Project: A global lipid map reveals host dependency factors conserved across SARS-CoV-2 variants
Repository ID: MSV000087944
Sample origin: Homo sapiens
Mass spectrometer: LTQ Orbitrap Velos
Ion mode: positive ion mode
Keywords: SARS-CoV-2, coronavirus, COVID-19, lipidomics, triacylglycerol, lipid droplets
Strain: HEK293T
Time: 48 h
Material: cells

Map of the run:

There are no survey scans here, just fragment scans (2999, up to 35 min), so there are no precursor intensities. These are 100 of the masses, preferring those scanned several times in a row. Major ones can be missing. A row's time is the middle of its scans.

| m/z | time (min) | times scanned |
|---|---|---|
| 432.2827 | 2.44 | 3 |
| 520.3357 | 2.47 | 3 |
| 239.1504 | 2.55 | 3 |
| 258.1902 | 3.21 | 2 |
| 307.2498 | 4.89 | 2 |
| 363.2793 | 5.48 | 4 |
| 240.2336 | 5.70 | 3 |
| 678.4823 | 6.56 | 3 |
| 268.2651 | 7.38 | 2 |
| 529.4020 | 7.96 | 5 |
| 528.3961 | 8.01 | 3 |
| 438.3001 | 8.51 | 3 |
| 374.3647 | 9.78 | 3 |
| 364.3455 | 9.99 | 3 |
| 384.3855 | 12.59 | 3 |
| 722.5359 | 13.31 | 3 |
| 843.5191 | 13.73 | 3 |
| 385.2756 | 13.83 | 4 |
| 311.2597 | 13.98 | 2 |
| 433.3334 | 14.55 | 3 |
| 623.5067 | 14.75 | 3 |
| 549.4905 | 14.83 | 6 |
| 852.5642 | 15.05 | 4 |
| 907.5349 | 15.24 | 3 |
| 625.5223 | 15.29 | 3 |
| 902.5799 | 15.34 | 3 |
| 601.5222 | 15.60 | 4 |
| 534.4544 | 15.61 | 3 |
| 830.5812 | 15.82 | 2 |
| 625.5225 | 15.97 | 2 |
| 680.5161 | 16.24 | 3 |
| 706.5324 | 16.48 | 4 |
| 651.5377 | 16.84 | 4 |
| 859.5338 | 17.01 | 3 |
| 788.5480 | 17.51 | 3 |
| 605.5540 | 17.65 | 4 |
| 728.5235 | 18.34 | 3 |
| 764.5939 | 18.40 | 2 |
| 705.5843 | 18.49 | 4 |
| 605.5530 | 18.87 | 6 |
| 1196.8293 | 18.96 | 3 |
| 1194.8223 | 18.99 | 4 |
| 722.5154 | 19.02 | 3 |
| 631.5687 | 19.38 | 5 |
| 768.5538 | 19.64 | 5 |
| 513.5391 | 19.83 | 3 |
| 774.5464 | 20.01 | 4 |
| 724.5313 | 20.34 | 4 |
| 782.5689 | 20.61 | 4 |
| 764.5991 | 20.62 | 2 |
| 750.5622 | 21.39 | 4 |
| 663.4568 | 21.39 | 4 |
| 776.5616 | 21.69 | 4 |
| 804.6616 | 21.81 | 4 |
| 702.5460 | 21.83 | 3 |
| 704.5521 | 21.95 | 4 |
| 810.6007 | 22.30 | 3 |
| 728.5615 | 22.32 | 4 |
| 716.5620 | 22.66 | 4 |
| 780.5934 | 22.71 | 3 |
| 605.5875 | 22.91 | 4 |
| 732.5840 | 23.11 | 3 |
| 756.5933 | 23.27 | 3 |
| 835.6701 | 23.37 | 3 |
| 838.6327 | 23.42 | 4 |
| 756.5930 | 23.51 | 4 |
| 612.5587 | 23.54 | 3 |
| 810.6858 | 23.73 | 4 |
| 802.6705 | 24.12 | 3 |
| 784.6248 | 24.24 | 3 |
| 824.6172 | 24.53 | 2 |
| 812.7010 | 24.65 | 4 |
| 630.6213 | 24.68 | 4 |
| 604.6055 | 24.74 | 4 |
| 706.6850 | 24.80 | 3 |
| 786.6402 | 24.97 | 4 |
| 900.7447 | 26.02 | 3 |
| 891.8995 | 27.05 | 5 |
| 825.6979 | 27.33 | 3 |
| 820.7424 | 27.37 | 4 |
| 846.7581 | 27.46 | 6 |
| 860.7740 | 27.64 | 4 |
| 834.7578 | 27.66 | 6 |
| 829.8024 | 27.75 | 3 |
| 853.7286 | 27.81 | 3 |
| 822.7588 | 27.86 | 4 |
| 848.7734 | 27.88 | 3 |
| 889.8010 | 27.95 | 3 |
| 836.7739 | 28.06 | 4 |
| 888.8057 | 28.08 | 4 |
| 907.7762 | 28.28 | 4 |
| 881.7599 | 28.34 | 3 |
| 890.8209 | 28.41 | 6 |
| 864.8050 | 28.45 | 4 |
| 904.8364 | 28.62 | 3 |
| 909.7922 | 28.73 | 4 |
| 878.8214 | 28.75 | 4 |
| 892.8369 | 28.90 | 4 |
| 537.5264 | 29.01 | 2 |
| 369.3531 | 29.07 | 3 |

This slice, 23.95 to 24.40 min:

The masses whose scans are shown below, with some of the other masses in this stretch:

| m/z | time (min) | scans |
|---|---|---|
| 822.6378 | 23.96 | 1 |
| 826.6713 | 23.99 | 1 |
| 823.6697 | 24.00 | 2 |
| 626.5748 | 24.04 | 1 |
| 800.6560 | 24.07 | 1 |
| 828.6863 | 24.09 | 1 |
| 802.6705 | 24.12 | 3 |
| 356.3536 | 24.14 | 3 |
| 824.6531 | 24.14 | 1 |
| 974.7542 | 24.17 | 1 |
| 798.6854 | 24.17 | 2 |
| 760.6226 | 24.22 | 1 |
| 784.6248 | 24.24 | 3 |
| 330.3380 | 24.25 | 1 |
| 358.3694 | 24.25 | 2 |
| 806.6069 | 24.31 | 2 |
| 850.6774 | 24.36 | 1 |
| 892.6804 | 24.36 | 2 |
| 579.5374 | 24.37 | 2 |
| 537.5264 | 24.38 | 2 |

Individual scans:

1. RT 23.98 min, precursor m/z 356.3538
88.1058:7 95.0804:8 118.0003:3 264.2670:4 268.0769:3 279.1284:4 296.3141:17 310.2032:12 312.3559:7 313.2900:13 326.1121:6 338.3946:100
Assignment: Ion formula C22H46NO2+; adduct and structure open. Much of the strong signal is not assigned to this ion.

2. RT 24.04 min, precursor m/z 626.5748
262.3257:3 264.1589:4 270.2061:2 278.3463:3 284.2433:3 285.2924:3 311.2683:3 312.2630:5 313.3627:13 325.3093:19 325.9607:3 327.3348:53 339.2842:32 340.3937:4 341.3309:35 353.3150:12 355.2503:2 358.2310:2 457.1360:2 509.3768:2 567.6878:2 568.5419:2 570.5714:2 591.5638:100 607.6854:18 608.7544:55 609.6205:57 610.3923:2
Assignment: Best ion formula, uncertain: C38H76NO5+. Much of the strong signal is not assigned to this ion.

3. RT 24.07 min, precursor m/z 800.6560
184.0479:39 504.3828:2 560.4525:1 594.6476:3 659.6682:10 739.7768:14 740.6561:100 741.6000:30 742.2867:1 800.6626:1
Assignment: Best ion formula, uncertain: C46H91NO7P+. A better scan would help confirm this.

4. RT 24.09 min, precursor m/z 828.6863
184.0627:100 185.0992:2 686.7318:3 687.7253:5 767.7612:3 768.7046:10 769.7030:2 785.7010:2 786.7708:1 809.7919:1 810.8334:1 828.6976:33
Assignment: Best ion formula, uncertain: C48H95NO7P+. A better scan would help confirm this. Much of the strong signal is not assigned to this ion.

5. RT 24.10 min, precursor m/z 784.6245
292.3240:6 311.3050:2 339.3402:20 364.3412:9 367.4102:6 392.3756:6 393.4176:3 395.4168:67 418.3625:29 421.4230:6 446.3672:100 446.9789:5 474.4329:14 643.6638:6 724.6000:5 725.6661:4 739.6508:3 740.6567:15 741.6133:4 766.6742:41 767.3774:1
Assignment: Best ion formula, uncertain: C45H87NO7P+.

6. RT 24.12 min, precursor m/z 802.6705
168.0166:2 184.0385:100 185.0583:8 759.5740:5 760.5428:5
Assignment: Ion C46H93NO7P+, likely [M+H]+ of C46H92NO7P; structure open. Class: Glycerophospholipids. A better scan would help confirm this.
Fragment ions:
  184.0385 C4H11NO5P+
  185.0583 C5H14O5P+

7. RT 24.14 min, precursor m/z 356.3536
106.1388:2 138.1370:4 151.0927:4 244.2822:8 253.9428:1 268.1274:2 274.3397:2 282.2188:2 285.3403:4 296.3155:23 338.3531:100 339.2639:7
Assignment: Ion formula C22H46NO2+; adduct and structure open. Much of the strong signal is not assigned to this ion.

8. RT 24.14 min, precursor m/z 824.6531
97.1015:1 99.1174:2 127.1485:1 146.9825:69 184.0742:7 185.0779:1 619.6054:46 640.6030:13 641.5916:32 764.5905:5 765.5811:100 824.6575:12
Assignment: Appears at about the same time as scan 6, and the two masses fit one molecule, C46H92NO7P, as [M+H]+ there and [M+Na]+ here. So this ion is probably C46H92NNaO7P+.
Fragment ions:
  146.9825 C2H5NaO4P+
  640.6030 C41H79NNaO2+
  641.5916 C43H77O3+
  765.5811 C43H83NaO7P+ (loss of C3H9N)
  824.6575 precursor

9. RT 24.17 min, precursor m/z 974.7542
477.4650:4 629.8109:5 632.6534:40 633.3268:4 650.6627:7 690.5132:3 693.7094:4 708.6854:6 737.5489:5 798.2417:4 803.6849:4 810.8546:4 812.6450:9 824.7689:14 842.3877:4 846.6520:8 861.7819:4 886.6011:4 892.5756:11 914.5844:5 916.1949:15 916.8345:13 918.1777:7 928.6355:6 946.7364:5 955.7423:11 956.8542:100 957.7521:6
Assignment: Best ion formula, uncertain: C54H104NO13+. A better scan would help confirm this. Much of the strong signal is not assigned to this ion.

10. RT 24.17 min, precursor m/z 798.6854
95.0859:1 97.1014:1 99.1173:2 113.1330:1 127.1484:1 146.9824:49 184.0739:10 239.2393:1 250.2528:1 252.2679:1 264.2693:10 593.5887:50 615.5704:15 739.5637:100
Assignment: Best ion formula, uncertain: C47H92NO8+. A better scan would help confirm this. Much of the strong signal is not assigned to this ion.

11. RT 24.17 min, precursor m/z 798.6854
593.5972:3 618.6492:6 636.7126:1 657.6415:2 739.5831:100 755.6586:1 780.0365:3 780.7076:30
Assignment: Best ion formula, uncertain: C47H92NO8+. A better scan would help confirm this. Much of the strong signal is not assigned to this ion.

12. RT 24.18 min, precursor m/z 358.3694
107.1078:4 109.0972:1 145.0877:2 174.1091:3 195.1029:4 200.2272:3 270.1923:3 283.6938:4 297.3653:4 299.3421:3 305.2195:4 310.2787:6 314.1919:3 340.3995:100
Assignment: Best ion formula, uncertain: C22H48NO2+. Much of the strong signal is not assigned to this ion.

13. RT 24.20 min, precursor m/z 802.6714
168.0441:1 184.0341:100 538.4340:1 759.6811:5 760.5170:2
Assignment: Best ion formula, uncertain: C46H93NO7P+. A better scan would help confirm this. Much of the strong signal is not assigned to this ion.

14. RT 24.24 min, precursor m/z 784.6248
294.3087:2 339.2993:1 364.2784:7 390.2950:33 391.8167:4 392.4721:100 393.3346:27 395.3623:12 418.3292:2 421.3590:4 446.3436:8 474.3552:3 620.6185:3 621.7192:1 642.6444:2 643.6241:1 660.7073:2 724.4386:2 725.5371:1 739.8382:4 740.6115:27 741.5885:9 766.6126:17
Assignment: Best ion formula, uncertain: C45H87NO7P+. Much of the strong signal is not assigned to this ion.

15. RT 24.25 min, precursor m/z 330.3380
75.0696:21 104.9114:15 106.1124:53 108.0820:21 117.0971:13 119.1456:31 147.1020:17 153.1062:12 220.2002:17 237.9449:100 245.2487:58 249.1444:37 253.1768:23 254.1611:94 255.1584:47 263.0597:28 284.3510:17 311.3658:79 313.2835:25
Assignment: Ion formula C20H44NO2+; adduct and structure open. Much of the strong signal is not assigned to this ion.

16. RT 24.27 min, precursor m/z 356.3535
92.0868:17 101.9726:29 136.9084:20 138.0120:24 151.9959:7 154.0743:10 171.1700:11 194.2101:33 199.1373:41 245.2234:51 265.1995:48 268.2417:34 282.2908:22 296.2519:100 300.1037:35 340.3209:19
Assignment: Ion formula C22H46NO2+; adduct and structure open. Much of the strong signal is not assigned to this ion.

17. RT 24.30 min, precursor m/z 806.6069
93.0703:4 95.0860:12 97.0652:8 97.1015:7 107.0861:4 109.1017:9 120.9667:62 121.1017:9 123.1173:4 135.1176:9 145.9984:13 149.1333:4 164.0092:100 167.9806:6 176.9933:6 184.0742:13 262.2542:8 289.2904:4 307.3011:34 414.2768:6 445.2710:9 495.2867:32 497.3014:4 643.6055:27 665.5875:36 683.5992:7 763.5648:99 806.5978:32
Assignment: Best ion formula, uncertain: C45H86NNaO7P+. Class: Glycerophospholipids.
Fragment ions:
  95.0860 C7H11+
  97.0652 C6H9O+
  97.1015 C7H13+
  107.0861 C8H11+
  109.1017 C8H13+
  121.1017 C9H13+
  123.1173 C9H15+
  135.1176 C10H15+
  145.9984 C2H6NNaO3P+
  149.1333 C11H17+
  164.0092 C2H8NNaO4P+
  176.9933 C3H7NaO5P+
  262.2542 C18H32N+
  289.2904 C21H37+
  307.3011 C21H39O+
  414.2768 C20H42NNaO4P+
  445.2710 C21H43NaO6P+
  495.2867 C25H45NaO6P+
  665.5875 C43H78NaO3+
  683.5992 C43H80NaO4+
  763.5648 C43H81NaO7P+ (loss of C2H5N)

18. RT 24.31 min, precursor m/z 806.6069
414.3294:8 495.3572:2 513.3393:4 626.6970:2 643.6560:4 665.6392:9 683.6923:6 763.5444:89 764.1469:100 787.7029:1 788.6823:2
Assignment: Best ion formula, uncertain: C45H86NNaO7P+. Another ion of the same compound would help confirm this.

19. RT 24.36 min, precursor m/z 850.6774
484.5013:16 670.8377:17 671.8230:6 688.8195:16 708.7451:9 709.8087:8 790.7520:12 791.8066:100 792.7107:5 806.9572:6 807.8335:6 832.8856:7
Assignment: Best ion formula, uncertain: C48H93NNaO9+. Another ion of the same compound would help confirm this.

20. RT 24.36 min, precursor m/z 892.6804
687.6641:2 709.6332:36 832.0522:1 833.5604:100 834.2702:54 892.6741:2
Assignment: Ion formula C50H96NNaO8P+; adduct and structure open. A better scan would help confirm this. Much of the strong signal is not assigned to this ion.

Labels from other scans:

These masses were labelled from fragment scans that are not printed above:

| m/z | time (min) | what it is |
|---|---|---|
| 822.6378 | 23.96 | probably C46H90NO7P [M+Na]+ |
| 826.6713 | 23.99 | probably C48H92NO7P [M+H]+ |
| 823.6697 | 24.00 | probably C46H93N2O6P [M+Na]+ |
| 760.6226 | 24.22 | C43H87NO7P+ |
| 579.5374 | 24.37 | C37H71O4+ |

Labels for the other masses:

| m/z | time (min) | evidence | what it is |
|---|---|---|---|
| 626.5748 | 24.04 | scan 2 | tentatively C38H76NO5+ (the spectrum may be mixed) |
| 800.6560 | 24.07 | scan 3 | tentatively C46H91NO7P+ |
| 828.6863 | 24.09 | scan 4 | tentatively C48H95NO7P+ (the spectrum may be mixed) |
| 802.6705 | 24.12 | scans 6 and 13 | probably C46H92NO7P [M+H]+ |
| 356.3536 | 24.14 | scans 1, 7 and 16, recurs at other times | probably C22H46NO2+ (the spectrum may be mixed) (perhaps background, or a peak's tail) |
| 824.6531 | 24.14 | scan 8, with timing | probably [M+Na]+ of the molecule that gives 802.6705 (C46H92NO7P) |
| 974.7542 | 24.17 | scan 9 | tentatively C54H104NO13+ (the spectrum may be mixed) |
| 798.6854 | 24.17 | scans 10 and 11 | tentatively C47H92NO8+ (the spectrum may be mixed) |
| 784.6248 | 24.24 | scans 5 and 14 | tentatively C45H87NO7P+ |
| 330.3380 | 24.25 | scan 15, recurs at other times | probably C20H44NO2+ (the spectrum may be mixed) (perhaps background, or a peak's tail) |
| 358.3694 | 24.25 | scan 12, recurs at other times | tentatively C22H48NO2+ (the spectrum may be mixed) (perhaps background, or a peak's tail) |
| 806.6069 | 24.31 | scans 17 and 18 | tentatively C45H86NNaO7P+ |
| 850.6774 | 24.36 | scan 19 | tentatively C48H93NNaO9+ |
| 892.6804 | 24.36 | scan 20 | probably C50H96NNaO8P+ (the spectrum may be mixed) |
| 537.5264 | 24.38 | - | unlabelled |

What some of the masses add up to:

- At 24.12 min, 2 masses probably come from one molecule, C46H92NO7P: 802.6705 [M+H]+ and 824.6531 [M+Na]+.